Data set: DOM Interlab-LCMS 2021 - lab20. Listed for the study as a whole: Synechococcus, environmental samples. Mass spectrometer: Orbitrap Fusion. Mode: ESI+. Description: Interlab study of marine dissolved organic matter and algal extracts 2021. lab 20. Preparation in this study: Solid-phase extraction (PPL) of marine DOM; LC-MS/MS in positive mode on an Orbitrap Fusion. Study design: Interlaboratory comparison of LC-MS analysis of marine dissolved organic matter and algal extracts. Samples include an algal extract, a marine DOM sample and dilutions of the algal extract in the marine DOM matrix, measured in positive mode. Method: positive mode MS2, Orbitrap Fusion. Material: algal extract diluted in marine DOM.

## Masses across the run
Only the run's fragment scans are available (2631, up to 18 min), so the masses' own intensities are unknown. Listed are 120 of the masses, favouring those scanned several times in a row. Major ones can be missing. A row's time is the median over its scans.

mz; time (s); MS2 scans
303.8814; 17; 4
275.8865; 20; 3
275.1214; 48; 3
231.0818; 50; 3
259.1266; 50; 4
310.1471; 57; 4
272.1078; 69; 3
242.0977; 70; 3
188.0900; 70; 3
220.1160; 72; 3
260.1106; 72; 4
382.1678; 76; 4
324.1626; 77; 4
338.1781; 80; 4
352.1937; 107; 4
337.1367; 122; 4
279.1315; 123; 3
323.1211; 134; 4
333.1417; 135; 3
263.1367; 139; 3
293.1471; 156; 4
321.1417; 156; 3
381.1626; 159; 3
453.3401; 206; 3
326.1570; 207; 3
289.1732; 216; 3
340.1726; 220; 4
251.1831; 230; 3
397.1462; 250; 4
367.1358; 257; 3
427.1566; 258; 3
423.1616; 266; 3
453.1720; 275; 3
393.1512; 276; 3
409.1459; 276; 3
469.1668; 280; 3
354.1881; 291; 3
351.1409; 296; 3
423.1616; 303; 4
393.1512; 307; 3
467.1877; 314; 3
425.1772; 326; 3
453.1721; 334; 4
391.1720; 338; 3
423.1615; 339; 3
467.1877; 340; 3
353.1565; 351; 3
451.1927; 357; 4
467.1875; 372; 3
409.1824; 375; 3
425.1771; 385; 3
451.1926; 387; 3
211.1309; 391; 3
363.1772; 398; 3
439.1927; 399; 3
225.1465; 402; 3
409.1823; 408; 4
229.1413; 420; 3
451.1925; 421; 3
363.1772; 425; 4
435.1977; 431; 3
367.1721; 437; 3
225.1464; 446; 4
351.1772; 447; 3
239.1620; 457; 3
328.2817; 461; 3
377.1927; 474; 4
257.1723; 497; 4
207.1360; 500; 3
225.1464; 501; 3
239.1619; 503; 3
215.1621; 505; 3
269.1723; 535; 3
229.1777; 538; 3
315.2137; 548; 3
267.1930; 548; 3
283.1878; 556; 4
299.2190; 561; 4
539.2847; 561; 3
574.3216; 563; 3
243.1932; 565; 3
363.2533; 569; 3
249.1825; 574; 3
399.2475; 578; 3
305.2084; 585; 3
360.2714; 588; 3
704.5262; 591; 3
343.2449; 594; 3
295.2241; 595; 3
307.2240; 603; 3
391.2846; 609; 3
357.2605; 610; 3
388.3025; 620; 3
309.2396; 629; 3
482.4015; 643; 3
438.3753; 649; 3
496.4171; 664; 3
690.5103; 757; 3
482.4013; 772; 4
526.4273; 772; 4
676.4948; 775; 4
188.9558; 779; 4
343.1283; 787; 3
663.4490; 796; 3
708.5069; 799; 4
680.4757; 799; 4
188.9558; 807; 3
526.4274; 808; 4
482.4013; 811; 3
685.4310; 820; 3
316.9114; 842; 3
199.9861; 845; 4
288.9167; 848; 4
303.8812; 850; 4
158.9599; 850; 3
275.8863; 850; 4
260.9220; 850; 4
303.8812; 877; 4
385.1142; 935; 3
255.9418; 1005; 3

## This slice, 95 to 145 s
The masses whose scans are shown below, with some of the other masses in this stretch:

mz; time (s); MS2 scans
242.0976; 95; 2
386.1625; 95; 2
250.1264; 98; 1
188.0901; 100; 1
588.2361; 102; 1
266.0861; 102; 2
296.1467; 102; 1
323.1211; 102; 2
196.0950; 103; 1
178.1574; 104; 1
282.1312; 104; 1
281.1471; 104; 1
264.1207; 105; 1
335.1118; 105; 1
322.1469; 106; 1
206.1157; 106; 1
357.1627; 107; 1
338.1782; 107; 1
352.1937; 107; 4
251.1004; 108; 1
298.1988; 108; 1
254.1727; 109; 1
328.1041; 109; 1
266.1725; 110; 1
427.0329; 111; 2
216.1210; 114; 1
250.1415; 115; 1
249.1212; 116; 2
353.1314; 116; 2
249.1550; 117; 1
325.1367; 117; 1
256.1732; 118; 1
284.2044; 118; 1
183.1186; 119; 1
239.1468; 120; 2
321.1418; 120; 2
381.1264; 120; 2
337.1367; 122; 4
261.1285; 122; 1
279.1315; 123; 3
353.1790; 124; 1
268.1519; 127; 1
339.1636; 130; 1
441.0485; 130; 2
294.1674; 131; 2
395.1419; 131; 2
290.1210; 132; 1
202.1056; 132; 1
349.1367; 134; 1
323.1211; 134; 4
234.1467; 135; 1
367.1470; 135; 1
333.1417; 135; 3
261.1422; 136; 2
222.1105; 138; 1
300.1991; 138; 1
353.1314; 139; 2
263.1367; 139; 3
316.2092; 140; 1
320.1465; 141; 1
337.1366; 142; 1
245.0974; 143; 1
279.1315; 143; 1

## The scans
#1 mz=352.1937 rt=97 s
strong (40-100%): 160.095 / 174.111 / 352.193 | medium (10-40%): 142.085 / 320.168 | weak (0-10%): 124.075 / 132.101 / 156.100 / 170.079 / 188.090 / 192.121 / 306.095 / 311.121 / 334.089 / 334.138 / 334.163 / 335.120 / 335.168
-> C15H30NO8+; most likely C15H29NO8 as [M+H]+. No structure assigned. Estimated probability 0.96.
Annotated peaks: 124.075 C7H10NO+ | 132.101 C6H14NO2+ | 142.085 C7H12NO2+ | 156.100 C8H14NO2+ loss of C7H16O6 | 160.095 C7H14NO3+ loss of C8H16O5 | 170.079 C8H12NO3+ | 174.111 C8H16NO3+ loss of C7H14O5 | 188.090 C8H14NO4+ loss of C7H16O4 | 192.121 C8H18NO4+ loss of C7H12O4 | 320.168 C14H26NO7+ loss of CH4O | 352.193 C15H30NO8+ (precursor)

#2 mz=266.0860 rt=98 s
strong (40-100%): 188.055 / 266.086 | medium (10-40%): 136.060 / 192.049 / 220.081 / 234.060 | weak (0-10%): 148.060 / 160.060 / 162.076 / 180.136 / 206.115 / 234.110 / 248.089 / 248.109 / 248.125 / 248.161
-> C10H12N5O4+; most likely C10H11N5O4 as [M+H]+. No structure assigned. Estimated probability 0.98. Likely class: Carboxylic acids and derivatives.
Chance of each structure for C10H11N5O4 [M+H]+: COC(=O)CC(Nc1ncnc2nc[nH]c12)C(=O)O (in silico) (0.10) | 2-(7H-purin-6-ylamino)pentanedioic acid, O=C(O)CCC(Nc1ncnc2nc[nH]c12)C(=O)O (0.04) | not listed (0.86)
Annotated peaks: 136.060 C5H6N5+ loss of C5H6O4 | 148.060 C6H6N5+ loss of C4H6O4 | 160.060 C7H6N5+ loss of C3H6O4 | 188.055 C8H6N5O+ loss of C2H6O3 | 192.049 C7H6N5O2+ loss of C3H6O2 | 220.081 C9H10N5O2+ loss of CH2O2 | 234.060 C9H8N5O3+ loss of CH4O | 266.086 C10H12N5O4+ (precursor)

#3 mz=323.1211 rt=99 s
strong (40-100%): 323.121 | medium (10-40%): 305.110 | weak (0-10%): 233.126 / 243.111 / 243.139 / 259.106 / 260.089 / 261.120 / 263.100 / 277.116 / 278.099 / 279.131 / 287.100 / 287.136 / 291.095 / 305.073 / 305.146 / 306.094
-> Composition C15H19N2O6+; not identified further. Estimated probability 0.99.
Annotated peaks: 233.126 C13H17N2O2+ loss of C2H2O4 | 243.111 C14H15N2O2+ loss of CH4O4 | 259.106 C14H15N2O3+ loss of CH2O2 + H2O | 260.089 C14H14NO4+ loss of CH5NO2 | 261.120 C14H17N2O3+ loss of CH2O3 | 263.100 C13H15N2O4+ loss of C2H4O2 | 277.116 C14H17N2O4+ loss of CH2O2 | 278.099 C14H16NO5+ loss of CH3NO | 279.131 C14H19N2O4+ loss of CO2 | 287.100 C15H15N2O4+ loss of 2 H2O | 291.095 C14H15N2O5+ loss of CH4O | 305.110 C15H17N2O5+ loss of H2O | 306.094 C15H16NO6+ loss of NH3 | 323.121 C15H19N2O6+ (precursor)

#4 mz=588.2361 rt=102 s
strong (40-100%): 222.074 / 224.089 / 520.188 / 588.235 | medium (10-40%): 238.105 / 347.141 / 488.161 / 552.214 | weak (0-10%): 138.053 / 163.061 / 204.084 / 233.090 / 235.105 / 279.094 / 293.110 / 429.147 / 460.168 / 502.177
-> Precursor loses 2 H2O to 552.214. Small ions: 138.053 C7H8NO2+.

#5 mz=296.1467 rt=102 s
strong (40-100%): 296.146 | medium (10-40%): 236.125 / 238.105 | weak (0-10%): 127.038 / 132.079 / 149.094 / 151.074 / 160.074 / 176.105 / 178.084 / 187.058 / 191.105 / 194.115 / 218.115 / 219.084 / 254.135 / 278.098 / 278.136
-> Composition C15H22NO5+; not identified further. Estimated probability 0.99.
Annotated peaks: 127.038 C6H7O3+ loss of C9H15NO2 | 132.079 C9H10N+ loss of C6H12O5 | 149.094 C10H13O+ loss of C5H9NO4 | 151.074 C9H11O2+ loss of C6H11NO3 | 160.074 C10H10NO+ loss of C5H12O4 | 176.105 C11H14NO+ loss of C4H8O4 | 178.084 C10H12NO2+ loss of C5H10O3 | 187.058 C8H11O5+ loss of C7H11N | 191.105 C12H15O2+ loss of C3H7NO3 | 194.115 C11H16NO2+ loss of C4H6O3 | 218.115 C13H16NO2+ loss of C2H6O3 | 236.125 C13H18NO3+ loss of C2H4O2 | 238.105 C12H16NO4+ loss of C3H6O | 254.135 C13H20NO4+ loss of C2H2O | 278.136 C15H20NO4+ loss of H2O | 296.146 C15H22NO5+ (precursor)

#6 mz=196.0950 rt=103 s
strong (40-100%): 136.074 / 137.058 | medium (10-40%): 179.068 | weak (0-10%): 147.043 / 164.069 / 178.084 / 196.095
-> Putatively Tyrosine methyl ester (C10H13NO3, [M+H]+): c1cc(O)ccc1CC(N)C(=O)OC. (Organic acids and derivatives > Carboxylic acids and derivatives).
Annotated peaks: 136.074 C8H10NO+ tyrosine immonium | 137.058 C8H9O2+ loss of C2H5NO | 147.043 C9H7O2+ | 179.068 C10H11O3+ loss of NH3 | 196.095 C10H14NO3+ (precursor)

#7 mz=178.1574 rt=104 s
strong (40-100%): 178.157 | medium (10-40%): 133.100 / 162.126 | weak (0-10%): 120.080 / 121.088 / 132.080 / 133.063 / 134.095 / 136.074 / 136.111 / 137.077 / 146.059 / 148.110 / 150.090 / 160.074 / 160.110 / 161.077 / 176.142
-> C12H20N+; most likely C12H19N as [M+H]+. No structure assigned. Estimated probability 0.96. Likely class: Benzene and substituted derivatives.
Chance of each structure for C12H19N [M+H]+: 2,6-Diisopropylaniline, CC(C)c1cccc(C(C)C)c1N (0.30) | not listed (0.70)
Annotated peaks: 120.080 C8H10N+ loss of C4H10 | 133.100 C10H13+ loss of C2H7N | 134.095 C9H12N+ loss of C3H8 | 136.111 C9H14N+ loss of C3H6 | 148.110 C10H14N+ loss of C2H6 | 162.126 C11H16N+ loss of CH4 | 178.157 C12H20N+ (precursor)

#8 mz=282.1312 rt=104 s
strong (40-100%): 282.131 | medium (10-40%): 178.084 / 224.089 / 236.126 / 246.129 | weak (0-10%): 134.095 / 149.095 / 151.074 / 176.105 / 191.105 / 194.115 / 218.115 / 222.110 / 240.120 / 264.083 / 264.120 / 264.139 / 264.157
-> C14H20NO5+; most likely C14H19NO5 as [M+H]+. No structure assigned. Estimated probability 0.91.
Chance of each structure for C14H19NO5 [M+H]+: CC(=O)C=CC=C(C)C1CNC(C(=O)O)C1CC(=O)O (in silico) (0.22) | not listed (0.78)
Annotated peaks: 134.095 C9H12N+ loss of C5H8O5 | 149.095 C10H13O+ loss of C4H7NO4 | 151.074 C9H11O2+ loss of C5H9NO3 | 176.105 C11H14NO+ loss of C3H6O4 | 178.084 C10H12NO2+ loss of C4H8O3 | 191.105 C12H15O2+ loss of C2H5NO3 | 194.115 C11H16NO2+ loss of C3H4O3 | 218.115 C13H16NO2+ loss of CH2O2 + H2O | 222.110 C12H16NO3+ loss of C2H4O2 | 224.089 C11H14NO4+ loss of C3H6O | 236.126 C13H18NO3+ loss of CH2O2 | 240.120 C12H18NO4+ loss of C2H2O | 264.120 C14H18NO4+ loss of H2O | 282.131 C14H20NO5+ (precursor)

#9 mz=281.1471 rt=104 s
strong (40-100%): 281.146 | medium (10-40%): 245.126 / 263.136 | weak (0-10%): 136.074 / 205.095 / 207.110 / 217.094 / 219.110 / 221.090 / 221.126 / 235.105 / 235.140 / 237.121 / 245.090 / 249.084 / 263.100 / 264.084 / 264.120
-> Composition C14H21N2O4+; not identified further. Estimated probability 0.95.
Annotated peaks: 136.074 C8H10NO+ loss of C6H11NO3 | 221.090 C11H13N2O3+ loss of C3H8O | 221.126 C12H17N2O2+ loss of C2H4O2 | 235.105 C12H15N2O3+ loss of C2H6O | 245.126 C14H17N2O2+ loss of 2 H2O | 263.136 C14H19N2O3+ loss of H2O | 264.120 C14H18NO4+ loss of NH3 | 281.146 C14H21N2O4+ (precursor)

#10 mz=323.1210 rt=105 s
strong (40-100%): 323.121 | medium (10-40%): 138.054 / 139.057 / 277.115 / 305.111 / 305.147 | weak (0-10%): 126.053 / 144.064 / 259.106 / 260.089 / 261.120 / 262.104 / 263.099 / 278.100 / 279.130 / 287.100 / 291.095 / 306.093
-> Composition C15H19N2O6+; not identified further. Estimated probability 0.98.
Annotated peaks: 126.053 C6H8NO2+ loss of C9H11NO4 | 138.054 C7H8NO2+ loss of C8H11NO4 | 144.064 C6H10NO3+ loss of C9H9NO3 | 259.106 C14H15N2O3+ loss of CH2O2 + H2O | 260.089 C14H14NO4+ loss of CH5NO2 | 261.120 C14H17N2O3+ loss of CH2O3 | 262.104 C14H16NO4+ loss of CH3NO2 | 263.099 C13H15N2O4+ loss of C2H4O2 | 277.115 C14H17N2O4+ loss of CH2O2 | 278.100 C14H16NO5+ loss of CH3NO | 279.130 C14H19N2O4+ loss of CO2 | 287.100 C15H15N2O4+ loss of 2 H2O | 291.095 C14H15N2O5+ loss of CH4O | 305.111 C15H17N2O5+ loss of H2O | 306.093 C15H16NO6+ loss of NH3 | 323.121 C15H19N2O6+ (precursor)

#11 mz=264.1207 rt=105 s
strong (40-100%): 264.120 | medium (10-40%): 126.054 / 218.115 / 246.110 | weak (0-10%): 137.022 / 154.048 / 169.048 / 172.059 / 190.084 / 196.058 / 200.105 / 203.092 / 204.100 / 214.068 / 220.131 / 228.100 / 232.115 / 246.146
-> Appears at about the same time as scan 8, and the two masses fit one molecule, C14H19NO5, as [M+H]+ there and [M+H-H2O]+ here. That would make the ion C14H18NO4+.
Annotated peaks: 126.054 C6H8NO2+ loss of C8H10O2 | 137.022 C7H5O3+ loss of C7H13NO | 154.048 C7H8NO3+ loss of C7H10O | 169.048 C8H9O4+ loss of C6H9N | 172.059 C7H10NO4+ loss of C7H8 | 190.084 C11H12NO2+ loss of C3H6O2 | 196.058 C9H10NO4+ loss of C5H8 | 200.105 C13H14NO+ loss of CH2O2 + H2O | 203.092 C12H13NO2+• | 204.100 C12H14NO2+ loss of C2H4O2 | 218.115 C13H16NO2+ loss of CH2O2 | 220.131 C13H18NO2+ loss of CO2 | 228.100 C14H14NO2+ loss of 2 H2O | 246.110 C14H16NO3+ loss of H2O | 264.120 C14H18NO4+ (precursor)

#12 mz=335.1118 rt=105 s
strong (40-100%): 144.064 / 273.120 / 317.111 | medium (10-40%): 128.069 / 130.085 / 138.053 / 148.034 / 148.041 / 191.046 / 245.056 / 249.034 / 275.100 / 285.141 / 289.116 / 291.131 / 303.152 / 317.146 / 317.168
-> Small ions: 144.064 C6H10NO3+, 138.053 C7H8NO2+, 130.085 C6H12NO2+, 128.069 C6H10NO2+.

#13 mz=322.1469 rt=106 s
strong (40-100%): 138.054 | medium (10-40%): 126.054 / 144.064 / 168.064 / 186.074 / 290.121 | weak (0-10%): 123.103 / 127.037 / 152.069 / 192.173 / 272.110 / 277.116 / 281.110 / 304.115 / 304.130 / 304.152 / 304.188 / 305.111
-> C13H24NO8+; most likely C13H23NO8 as [M+H]+. No structure assigned. Estimated probability 0.95. Likely class: Organooxygen compounds.
Annotated peaks: 126.054 C6H8NO2+ loss of C7H16O6 | 138.054 C7H8NO2+ | 144.064 C6H10NO3+ loss of C7H14O5 | 168.064 C8H10NO3+ | 186.074 C8H12NO4+ loss of C5H12O4 | 290.121 C12H20NO7+ loss of CH4O

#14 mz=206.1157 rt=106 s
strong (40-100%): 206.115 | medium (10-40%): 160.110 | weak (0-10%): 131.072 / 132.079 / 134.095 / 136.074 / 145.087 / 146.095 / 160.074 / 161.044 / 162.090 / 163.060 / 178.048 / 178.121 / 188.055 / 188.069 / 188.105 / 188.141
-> Composition C12H16NO2+; not identified further. Estimated probability 0.98.
Annotated peaks: 131.072 C9H9N+• | 132.079 C9H10N+ loss of C3H6O2 | 134.095 C9H12N+ loss of C3H4O2 | 136.074 C8H10NO+ loss of C4H6O | 145.087 C10H11N+• | 146.095 C10H12N+ loss of C2H4O2 | 160.074 C10H10NO+ loss of C2H6O | 160.110 C11H14N+ loss of CH2O2 | 162.090 C10H12NO+ loss of C2H4O | 178.121 C11H16NO+ loss of CO | 188.105 C12H14NO+ loss of H2O | 206.115 C12H16NO2+ (precursor)

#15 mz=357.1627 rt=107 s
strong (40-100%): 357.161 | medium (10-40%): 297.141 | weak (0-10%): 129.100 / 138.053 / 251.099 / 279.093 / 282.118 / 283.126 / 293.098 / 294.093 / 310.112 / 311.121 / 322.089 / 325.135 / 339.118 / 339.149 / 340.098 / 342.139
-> Tentative composition C16H25N2O7+. Estimated probability 0.55.
Annotated peaks: 129.100 C6H13N2O+ | 138.053 C7H8NO2+ | 251.099 C12H15N2O4+ loss of C4H10O3 | 282.118 C13H18N2O5+• | 283.126 C13H19N2O5+ loss of C3H6O2 | 293.098 C15H17O6+ | 294.093 C14H16NO6+ | 297.141 C14H21N2O5+ loss of C2H4O2 | 310.112 C14H18N2O6+• | 311.121 C14H19N2O6+ loss of C2H6O | 325.135 C15H21N2O6+ loss of CH4O | 342.139 C15H22N2O7+• | 357.161 C16H25N2O7+ (precursor)

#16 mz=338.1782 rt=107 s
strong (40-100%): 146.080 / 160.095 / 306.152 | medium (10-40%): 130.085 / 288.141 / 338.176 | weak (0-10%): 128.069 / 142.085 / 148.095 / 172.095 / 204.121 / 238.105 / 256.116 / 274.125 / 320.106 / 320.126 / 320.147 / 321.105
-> C14H28NO8+; most likely C14H27NO8 as [M+H]+. No structure assigned. Estimated probability 0.94. Likely class: Organooxygen compounds.
Annotated peaks: 128.069 C6H10NO2+ | 130.085 C6H12NO2+ | 142.085 C7H12NO2+ loss of C7H16O6 | 146.080 C6H12NO3+ loss of C8H16O5 | 148.095 C6H14NO3+ loss of C8H14O5 | 160.095 C7H14NO3+ loss of C7H14O5 | 172.095 C8H14NO3+ loss of C6H14O5 | 204.121 C9H18NO4+ loss of C5H10O4 | 238.105 C12H16NO4+ | 256.116 C12H18NO5+ | 274.125 C12H20NO6+ | 288.141 C13H22NO6+ | 306.152 C13H24NO7+ loss of CH4O | 338.176 C14H28NO8+ (precursor)

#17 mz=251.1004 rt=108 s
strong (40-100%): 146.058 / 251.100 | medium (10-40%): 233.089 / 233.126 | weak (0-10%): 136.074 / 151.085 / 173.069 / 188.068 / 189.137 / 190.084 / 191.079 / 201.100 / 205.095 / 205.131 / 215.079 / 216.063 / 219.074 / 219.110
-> Composition C12H15N2O4+; not identified further. Estimated probability 1.00.
Annotated peaks: 146.058 C9H8NO+ loss of C3H7NO3 | 191.079 C10H11N2O2+ loss of C2H4O2 | 233.089 C12H13N2O3+ loss of H2O | 251.100 C12H15N2O4+ (precursor)

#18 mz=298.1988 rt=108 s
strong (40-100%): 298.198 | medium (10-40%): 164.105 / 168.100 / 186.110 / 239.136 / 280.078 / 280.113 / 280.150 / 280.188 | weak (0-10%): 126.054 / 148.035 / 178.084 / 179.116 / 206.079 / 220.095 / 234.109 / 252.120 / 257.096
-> Composition C16H28NO4+; not identified further.

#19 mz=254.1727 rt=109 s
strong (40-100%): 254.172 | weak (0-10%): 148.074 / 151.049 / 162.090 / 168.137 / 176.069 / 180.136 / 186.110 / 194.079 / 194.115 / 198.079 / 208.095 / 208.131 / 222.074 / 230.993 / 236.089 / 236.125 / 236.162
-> Composition C14H24NO3+; not identified further. Estimated probability 0.91.
Annotated peaks: 168.137 C10H18NO+ loss of C4H6O2 | 180.136 C11H18NO+ loss of C3H6O2 | 186.110 C9H16NO3+ loss of C5H8 | 194.115 C11H16NO2+ loss of C3H8O | 208.131 C12H18NO2+ loss of C2H6O | 236.162 C14H22NO2+ loss of H2O | 254.172 C14H24NO3+ (precursor)

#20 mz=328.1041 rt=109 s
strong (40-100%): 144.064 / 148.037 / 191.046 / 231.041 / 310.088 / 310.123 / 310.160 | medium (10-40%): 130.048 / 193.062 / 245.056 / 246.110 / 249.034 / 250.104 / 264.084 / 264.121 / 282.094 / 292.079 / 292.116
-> Small ions: 144.064 C6H10NO3+, 130.048 C5H8NO3+.

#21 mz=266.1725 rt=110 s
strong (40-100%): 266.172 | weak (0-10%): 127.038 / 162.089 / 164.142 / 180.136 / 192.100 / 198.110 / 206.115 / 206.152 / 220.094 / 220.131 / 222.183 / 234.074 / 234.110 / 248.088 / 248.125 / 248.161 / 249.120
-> Composition C15H24NO3+; not identified further. Estimated probability 0.98.
Annotated peaks: 127.038 C6H7O3+ loss of C9H17N | 162.089 C10H12NO+ loss of C5H12O2 | 164.142 C11H18N+ loss of C4H6O3 | 180.136 C11H18NO+ loss of C4H6O2 | 192.100 C11H14NO2+ loss of C4H10O | 198.110 C10H16NO3+ loss of C5H8 | 206.115 C12H16NO2+ loss of C3H8O | 206.152 C13H20NO+ loss of C2H4O2 | 220.131 C13H18NO2+ loss of C2H6O | 222.183 C14H24NO+ loss of CO2 | 248.161 C15H22NO2+ loss of H2O | 266.172 C15H24NO3+ (precursor)

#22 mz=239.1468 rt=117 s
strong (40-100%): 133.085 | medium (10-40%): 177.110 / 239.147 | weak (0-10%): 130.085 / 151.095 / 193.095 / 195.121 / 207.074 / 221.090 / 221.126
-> [M+H]+ of C10H22O6: pentaethylene glycol, OCCOCCOCCOCCOCCO. Estimated probability 0.92. Likely class: Organooxygen compounds.
Chance of each structure for C10H22O6 [M+H]+: pentaethylene glycol, OCCOCCOCCOCCOCCO (0.92) | not listed (0.08)
Annotated peaks: 133.085 C6H13O3+ loss of C4H10O3 | 151.095 C6H15O4+ loss of C4H8O2 | 177.110 C8H17O4+ loss of C2H6O2 | 195.121 C8H19O5+ loss of C2H4O | 239.147 C10H23O6+ (precursor)

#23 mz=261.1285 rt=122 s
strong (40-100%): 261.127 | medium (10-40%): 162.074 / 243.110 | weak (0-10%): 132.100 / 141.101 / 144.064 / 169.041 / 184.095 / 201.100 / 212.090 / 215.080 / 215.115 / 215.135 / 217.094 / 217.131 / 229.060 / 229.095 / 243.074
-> Elutes with scan 22, and the two masses fit one molecule, C10H22O6, as [M+H]+ there and [M+Na]+ here. So this ion is probably C10H22NaO6+.

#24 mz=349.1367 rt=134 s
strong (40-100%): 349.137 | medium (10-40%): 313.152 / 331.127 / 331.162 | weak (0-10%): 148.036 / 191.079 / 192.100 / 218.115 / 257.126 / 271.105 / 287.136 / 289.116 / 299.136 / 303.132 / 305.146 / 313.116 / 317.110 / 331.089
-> Composition C17H21N2O6+; not identified further.

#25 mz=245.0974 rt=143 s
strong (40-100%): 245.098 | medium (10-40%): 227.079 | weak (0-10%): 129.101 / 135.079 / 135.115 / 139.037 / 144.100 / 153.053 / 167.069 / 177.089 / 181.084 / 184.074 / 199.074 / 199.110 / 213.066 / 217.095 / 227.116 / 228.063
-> Small ions: 135.079 C9H11O+.

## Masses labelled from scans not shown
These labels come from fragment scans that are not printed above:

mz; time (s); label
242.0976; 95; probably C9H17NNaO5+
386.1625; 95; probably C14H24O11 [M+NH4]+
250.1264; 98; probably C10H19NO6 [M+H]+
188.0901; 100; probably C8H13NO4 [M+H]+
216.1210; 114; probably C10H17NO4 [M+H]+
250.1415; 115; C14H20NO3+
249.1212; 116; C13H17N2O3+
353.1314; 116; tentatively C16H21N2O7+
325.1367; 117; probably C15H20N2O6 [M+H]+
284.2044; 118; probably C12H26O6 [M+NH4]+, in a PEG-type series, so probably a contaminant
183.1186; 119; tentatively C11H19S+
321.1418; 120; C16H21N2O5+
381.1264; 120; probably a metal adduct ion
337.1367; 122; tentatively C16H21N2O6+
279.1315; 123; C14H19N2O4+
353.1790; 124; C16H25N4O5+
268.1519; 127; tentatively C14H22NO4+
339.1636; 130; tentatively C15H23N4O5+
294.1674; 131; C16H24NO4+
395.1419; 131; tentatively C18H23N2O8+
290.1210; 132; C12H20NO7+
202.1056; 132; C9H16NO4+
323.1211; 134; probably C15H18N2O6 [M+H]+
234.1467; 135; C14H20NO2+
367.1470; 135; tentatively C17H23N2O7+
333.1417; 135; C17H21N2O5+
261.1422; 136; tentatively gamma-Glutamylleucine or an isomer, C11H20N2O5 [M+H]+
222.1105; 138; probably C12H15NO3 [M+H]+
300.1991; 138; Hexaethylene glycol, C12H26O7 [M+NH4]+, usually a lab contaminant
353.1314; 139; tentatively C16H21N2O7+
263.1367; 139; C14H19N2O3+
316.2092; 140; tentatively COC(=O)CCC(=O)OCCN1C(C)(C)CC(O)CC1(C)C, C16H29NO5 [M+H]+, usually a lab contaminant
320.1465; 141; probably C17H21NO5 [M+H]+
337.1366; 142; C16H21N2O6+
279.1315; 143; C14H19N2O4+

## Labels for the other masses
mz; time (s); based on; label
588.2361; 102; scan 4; unknown
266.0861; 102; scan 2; probably C10H11N5O4 [M+H]+
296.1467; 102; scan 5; C15H22NO5+
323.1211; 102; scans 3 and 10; C15H19N2O6+
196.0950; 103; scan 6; putatively Tyrosine methyl ester, C10H13NO3 [M+H]+
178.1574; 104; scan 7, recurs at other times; probably C12H19N [M+H]+ (perhaps background, or a peak's tail)
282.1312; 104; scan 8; probably C14H19NO5 [M+H]+
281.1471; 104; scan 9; C14H21N2O4+
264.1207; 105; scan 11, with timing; probably [M+H-H2O]+ of the molecule that gives 282.1312 (C14H19NO5)
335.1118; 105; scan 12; unknown
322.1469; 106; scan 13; probably C13H23NO8 [M+H]+
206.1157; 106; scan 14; C12H16NO2+
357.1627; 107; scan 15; tentatively C16H25N2O7+
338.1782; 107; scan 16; probably C14H27NO8 [M+H]+
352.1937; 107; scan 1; probably C15H29NO8 [M+H]+
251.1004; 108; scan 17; C12H15N2O4+
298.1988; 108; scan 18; probably C16H28NO4+
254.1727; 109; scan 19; C14H24NO3+
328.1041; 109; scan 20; unknown
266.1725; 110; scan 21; C15H24NO3+
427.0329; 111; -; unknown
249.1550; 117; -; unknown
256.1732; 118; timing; probably [M+NH4]+ of the molecule that gives 239.1468 (pentaethylene glycol), usually a lab contaminant
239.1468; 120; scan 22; pentaethylene glycol, C10H22O6 [M+H]+, usually a lab contaminant
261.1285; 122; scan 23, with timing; probably [M+Na]+ of the molecule that gives 239.1468 (pentaethylene glycol), usually a lab contaminant
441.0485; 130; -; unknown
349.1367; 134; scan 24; probably C17H21N2O6+
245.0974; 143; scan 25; unknown

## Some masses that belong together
- At 104 s, 2 masses probably come from one molecule, C14H19NO5: 282.1312 [M+H]+ and 264.1207 [M+H-H2O]+.
- At 120 s, 3 masses probably come from one molecule, pentaethylene glycol (C10H22O6), usually a lab contaminant: 239.1468 [M+H]+, 261.1285 [M+Na]+ and 256.1732 [M+NH4]+.